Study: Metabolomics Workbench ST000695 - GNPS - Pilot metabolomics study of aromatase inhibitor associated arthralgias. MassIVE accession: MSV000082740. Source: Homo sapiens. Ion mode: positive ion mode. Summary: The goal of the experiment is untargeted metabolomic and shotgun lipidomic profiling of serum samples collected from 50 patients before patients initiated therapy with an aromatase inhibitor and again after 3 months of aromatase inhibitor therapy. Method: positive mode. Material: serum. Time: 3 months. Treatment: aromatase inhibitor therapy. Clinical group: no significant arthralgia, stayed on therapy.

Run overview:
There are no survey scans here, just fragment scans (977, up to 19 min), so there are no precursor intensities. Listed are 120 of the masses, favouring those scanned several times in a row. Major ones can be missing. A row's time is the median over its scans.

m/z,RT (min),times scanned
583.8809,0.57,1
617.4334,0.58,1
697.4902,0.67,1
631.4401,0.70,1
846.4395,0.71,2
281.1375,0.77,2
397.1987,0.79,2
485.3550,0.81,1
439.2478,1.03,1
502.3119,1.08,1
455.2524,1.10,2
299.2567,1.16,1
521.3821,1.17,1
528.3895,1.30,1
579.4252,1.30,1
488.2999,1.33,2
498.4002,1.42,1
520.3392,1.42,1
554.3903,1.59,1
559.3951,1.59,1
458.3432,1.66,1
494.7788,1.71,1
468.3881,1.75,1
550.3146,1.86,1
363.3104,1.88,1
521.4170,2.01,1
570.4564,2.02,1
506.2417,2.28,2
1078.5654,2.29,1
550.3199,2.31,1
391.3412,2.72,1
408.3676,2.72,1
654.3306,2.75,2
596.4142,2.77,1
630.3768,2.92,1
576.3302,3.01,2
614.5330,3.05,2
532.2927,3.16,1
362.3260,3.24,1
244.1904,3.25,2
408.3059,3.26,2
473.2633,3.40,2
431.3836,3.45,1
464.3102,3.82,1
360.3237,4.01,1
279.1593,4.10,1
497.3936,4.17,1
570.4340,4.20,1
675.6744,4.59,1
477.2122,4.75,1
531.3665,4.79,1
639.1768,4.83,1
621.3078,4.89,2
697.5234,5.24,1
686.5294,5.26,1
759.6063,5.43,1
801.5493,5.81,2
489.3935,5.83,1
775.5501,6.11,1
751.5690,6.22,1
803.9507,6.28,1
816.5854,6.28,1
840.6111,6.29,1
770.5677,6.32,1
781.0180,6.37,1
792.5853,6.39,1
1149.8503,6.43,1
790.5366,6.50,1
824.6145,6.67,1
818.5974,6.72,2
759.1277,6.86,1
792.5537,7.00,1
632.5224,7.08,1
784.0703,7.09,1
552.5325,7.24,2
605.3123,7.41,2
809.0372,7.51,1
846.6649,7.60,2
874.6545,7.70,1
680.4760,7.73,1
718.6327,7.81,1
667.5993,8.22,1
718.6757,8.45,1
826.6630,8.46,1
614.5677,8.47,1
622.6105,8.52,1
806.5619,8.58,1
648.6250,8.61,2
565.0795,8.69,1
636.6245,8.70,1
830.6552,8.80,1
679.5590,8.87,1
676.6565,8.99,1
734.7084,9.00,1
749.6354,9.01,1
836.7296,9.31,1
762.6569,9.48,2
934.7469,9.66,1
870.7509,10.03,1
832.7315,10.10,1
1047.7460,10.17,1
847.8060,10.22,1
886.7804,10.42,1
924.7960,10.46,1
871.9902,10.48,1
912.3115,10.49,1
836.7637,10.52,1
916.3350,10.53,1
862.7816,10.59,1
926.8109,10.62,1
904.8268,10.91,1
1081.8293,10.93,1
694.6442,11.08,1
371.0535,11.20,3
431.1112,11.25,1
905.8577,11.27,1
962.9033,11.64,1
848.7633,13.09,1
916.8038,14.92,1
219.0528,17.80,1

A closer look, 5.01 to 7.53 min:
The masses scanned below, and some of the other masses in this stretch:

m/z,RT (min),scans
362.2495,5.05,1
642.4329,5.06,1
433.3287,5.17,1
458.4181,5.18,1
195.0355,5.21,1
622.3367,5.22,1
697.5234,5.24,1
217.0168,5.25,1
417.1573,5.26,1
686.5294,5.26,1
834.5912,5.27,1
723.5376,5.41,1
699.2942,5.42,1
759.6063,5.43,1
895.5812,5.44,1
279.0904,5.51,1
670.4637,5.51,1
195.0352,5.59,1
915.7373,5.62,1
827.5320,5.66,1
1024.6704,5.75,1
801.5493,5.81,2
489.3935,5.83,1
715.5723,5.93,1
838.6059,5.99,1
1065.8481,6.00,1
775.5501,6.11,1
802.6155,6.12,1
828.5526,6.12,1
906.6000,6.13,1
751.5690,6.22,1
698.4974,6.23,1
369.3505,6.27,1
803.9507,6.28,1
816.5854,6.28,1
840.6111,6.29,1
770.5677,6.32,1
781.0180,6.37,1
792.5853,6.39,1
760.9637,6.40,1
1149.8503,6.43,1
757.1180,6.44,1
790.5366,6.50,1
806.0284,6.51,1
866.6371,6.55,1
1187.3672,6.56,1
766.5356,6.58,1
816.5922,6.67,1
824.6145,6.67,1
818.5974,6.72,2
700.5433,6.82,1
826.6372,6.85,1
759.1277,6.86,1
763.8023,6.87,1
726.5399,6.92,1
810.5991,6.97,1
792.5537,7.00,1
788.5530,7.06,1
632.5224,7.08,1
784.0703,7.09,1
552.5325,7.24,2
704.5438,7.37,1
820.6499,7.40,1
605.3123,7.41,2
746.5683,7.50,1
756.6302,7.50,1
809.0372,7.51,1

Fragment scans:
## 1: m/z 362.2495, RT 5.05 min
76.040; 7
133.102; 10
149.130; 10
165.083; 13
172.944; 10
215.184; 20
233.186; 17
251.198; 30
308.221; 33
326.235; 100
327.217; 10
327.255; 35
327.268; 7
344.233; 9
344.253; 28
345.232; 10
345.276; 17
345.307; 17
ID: Composition C18H36NO6+; not identified further. A better scan would help confirm this.

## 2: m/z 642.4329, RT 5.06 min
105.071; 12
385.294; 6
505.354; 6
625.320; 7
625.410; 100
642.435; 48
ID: Ion formula probably C38H60NO7+.
Chance of each structure for C38H56O7 [M+NH4]+:
  CCCCCCCCCCCCCCCC(=O)OCC(O)C1OC(c2ccc(C)cc2)OC2COC(c3ccc(C)cc3)OC21 (in silico) 10%
  something else 90%
Annotated peaks:
  m/z 105.071 C8H9+
  m/z 385.294 C22H41O5+
  m/z 505.354 C30H49O6+
  m/z 625.410 C38H57O7+ (NH3 lost)
  m/z 642.435 C38H60NO7+ precursor

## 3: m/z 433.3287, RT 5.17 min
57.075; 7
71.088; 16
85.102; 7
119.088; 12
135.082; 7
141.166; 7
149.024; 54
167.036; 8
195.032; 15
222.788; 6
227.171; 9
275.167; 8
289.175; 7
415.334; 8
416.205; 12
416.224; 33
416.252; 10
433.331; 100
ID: Composition C27H45O4+; not identified further. A better scan would help confirm this.

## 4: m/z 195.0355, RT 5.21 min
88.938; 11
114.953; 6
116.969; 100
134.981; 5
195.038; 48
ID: Likely inorganic or metal-containing ion.

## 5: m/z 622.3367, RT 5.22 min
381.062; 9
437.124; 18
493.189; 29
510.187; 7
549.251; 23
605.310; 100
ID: Ion formula probably C33H54NO6P2+.

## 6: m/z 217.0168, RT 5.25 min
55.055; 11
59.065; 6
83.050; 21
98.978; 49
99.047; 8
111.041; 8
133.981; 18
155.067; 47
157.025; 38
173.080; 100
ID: Low-mass fragments fit 83.050 C5H7O+, 55.055 C4H7+.

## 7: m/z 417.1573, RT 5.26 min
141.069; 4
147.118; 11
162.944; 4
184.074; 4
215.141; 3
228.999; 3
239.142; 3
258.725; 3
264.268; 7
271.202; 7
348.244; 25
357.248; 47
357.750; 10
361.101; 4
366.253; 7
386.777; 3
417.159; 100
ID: Ion formula probably C19H31O6P2+.

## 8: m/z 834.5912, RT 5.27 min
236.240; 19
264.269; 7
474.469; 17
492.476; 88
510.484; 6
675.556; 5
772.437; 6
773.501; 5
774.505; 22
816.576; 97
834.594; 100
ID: Composition C44H84NO13+; not identified further. Likely class: Sphingolipids.
Annotated peaks:
  m/z 236.240 C16H30N+
  m/z 264.269 C18H34N+
  m/z 474.469 C32H60NO+
  m/z 492.476 C32H62NO2+
  m/z 675.556 C42H75O6+
  m/z 834.594 C44H84NO13+ precursor

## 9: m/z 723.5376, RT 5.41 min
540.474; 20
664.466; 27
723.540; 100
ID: Tentatively the lipid SM 34:2;O2 (C39H77N2O6P, [M+Na]+).
Annotated peaks:
  m/z 664.466 C36H68NNaO6P+ (C3H9N lost)
  m/z 723.540 C39H77N2NaO6P+ precursor

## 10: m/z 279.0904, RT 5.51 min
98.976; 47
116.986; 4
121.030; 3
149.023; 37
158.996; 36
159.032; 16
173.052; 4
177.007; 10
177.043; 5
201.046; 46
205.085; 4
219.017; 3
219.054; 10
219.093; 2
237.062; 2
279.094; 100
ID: Likely metal adduct ion.

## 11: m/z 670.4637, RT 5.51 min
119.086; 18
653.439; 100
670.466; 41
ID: Likely formula C40H60O7 ([M+NH4]+, ion C40H64NO7+).
Annotated peaks:
  m/z 119.086 C9H11+
  m/z 653.439 C40H61O7+ (NH3 lost)
  m/z 670.466 C40H64NO7+ precursor

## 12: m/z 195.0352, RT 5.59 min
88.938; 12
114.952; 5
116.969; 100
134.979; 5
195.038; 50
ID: Likely inorganic or metal-containing ion.

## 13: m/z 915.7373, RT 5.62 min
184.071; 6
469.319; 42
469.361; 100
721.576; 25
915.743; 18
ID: Ion formula probably C58H100NaO6+. Another ion of the same compound would help confirm this.

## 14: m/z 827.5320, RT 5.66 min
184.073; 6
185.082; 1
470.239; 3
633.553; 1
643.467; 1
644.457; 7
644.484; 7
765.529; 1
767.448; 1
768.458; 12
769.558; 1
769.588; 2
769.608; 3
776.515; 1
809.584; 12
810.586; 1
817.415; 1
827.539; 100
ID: Ion formula probably C46H78NNaO8P+. The selected precursor is its M+1 isotope peak.

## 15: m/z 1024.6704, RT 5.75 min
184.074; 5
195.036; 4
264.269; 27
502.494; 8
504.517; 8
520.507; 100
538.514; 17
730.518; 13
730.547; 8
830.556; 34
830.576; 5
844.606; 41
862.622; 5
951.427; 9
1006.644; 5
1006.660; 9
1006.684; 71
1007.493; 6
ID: Ion formula probably C52H98NO18+.

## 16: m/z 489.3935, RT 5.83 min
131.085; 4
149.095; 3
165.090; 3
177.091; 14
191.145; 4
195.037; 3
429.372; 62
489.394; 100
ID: Composition C31H53O4+; not identified further.
Annotated peaks:
  m/z 131.085 C10H11+
  m/z 177.091 C11H13O2+
  m/z 191.145 C13H19O+
  m/z 429.372 C29H49O2+ (C2H4O2 lost)
  m/z 489.394 C31H53O4+ precursor

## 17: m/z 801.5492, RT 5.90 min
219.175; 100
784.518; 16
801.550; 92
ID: Tentatively Irganox 3114, CC(C)(C)c1cc(Cn2c(=O)n(Cc3cc(C(C)(C)C)c(O)c(C(C)(C)C)c3)c(=O)n(Cc3cc(C(C)(C)C)c(O)c(C(C)(C)C)c3)c2=O)cc(C(C)(C)C)c1O (C48H69N3O6, [M+NH4]+). Likely class: Benzene and substituted derivatives.
Chance of each structure for C48H69N3O6 [M+NH4]+:
  Irganox 3114, CC(C)(C)c1cc(Cn2c(=O)n(Cc3cc(C(C)(C)C)c(O)c(C(C)(C)C)c3)c(=O)n(Cc3cc(C(C)(C)C)c(O)c(C(C)(C)C)c3)c2=O)cc(C(C)(C)C)c1O 65%
  something else 35%
Annotated peaks:
  m/z 219.175 C15H23O+
  m/z 801.550 C48H73N4O6+ precursor

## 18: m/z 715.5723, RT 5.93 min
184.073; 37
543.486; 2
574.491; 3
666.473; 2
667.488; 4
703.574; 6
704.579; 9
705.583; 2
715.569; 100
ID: sphingomyelin; SM 35:2;O2; C40H79N2O6P; [M+H]+.
Annotated peaks:
  m/z 184.073 C5H15NO4P+
  m/z 715.569 C40H80N2O6P+ precursor

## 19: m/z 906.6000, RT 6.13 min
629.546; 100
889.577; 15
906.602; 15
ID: Tentatively the lipid PI 38:3 (C47H85O13P, [M+NH4]+).
Annotated peaks:
  m/z 889.577 C47H86O13P+ (NH3 lost)
  m/z 906.602 C47H89NO13P+ precursor

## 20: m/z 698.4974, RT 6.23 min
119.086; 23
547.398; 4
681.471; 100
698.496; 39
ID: Ion formula probably C42H68NO7+.
Chance of each structure for C42H64O7 [M+NH4]+:
  CCCCCCCCCCCCCCCCCC(=O)OCC(O)C1OC(c2ccc(C)c(C)c2)OC2COC(c3ccc(C)c(C)c3)OC21 14%
  something else 86%
Annotated peaks:
  m/z 119.086 C9H11+
  m/z 547.398 C33H55O6+
  m/z 681.471 C42H65O7+ (NH3 lost)
  m/z 698.496 C42H68NO7+ precursor

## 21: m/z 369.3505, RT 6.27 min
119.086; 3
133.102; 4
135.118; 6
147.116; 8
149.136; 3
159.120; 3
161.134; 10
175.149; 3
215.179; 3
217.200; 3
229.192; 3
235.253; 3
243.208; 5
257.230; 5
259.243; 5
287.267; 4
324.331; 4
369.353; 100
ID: Mass differences fit CH3NO to 324.331. Low-mass fragments fit 161.134 C12H17+, 135.118 C10H15+, 133.102 C10H13+, 119.086 C9H11+.

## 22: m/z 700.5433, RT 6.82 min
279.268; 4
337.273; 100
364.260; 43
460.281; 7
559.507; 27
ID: Candidate ion formulas, none certain: C43H74NO6+ 0.12.

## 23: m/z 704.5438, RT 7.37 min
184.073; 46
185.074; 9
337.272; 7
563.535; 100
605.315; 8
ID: Tentatively the lipid PE O-34:2 (C39H76NO7P, [M+H]+). The selected precursor is its M+2 isotope peak.

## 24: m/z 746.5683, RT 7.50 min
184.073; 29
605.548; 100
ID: Composition C41H81NO8P+; not identified further. Likely class: Glycerophospholipids.
Annotated peaks:
  m/z 184.073 C5H15NO4P+

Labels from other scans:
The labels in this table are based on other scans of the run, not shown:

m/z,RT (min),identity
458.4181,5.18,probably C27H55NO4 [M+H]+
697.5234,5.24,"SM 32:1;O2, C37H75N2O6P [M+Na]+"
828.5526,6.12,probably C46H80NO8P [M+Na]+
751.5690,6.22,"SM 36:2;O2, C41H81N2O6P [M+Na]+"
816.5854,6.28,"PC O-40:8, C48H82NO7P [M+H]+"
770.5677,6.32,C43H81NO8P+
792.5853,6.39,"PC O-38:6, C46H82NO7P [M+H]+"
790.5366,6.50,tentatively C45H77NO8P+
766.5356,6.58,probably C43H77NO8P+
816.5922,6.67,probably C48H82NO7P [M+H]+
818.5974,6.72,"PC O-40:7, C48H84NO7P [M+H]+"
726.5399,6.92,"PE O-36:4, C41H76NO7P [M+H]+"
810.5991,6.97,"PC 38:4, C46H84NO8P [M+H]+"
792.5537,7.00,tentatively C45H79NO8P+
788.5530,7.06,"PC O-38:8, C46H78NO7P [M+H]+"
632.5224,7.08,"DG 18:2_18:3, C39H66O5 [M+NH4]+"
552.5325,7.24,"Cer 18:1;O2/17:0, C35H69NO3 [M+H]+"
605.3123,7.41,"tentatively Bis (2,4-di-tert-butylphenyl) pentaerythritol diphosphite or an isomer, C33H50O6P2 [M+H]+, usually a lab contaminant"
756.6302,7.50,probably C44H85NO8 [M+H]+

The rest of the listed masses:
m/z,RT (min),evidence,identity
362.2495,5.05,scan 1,probably C18H36NO6+
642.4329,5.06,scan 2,tentatively C38H60NO7+
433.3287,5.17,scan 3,probably C27H45O4+
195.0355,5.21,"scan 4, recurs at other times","probably an inorganic or metal-containing ion (perhaps background, or a peak's tail)"
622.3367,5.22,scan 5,tentatively C33H54NO6P2+
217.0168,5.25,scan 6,unlabelled
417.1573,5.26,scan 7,tentatively C19H31O6P2+
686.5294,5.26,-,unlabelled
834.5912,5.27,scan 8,C44H84NO13+
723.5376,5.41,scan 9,"tentatively SM 34:2;O2, C39H77N2O6P [M+Na]+"
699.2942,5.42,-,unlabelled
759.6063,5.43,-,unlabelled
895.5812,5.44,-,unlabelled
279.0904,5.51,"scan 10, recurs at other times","probably a metal adduct ion (perhaps background, or a peak's tail)"
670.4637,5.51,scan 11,probably C40H60O7 [M+NH4]+
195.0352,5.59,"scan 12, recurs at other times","probably an inorganic or metal-containing ion (perhaps background, or a peak's tail)"
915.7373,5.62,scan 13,tentatively C58H100NaO6+
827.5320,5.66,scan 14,perhaps an isotope peak of C46H78NNaO8P+
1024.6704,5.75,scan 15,tentatively C52H98NO18+
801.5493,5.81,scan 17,"tentatively Irganox 3114, C48H69N3O6 [M+NH4]+, usually a lab contaminant"
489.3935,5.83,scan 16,C31H53O4+
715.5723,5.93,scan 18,"SM 35:2;O2, C40H79N2O6P [M+H]+"
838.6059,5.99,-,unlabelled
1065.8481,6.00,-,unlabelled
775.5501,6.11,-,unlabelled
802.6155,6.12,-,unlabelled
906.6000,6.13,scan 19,"tentatively PI 38:3, C47H85O13P [M+NH4]+"
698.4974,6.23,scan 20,tentatively C42H68NO7+
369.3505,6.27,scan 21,unlabelled
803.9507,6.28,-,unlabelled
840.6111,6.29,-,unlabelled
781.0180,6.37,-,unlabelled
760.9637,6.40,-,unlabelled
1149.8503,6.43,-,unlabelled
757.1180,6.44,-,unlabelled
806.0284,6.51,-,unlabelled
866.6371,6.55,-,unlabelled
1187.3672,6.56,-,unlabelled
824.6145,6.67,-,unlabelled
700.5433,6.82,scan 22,unlabelled
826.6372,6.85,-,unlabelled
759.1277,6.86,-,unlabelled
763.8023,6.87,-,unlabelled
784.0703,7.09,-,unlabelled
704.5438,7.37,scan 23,perhaps an isotope peak of C39H77NO7P+
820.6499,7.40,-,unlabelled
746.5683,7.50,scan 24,C41H81NO8P+
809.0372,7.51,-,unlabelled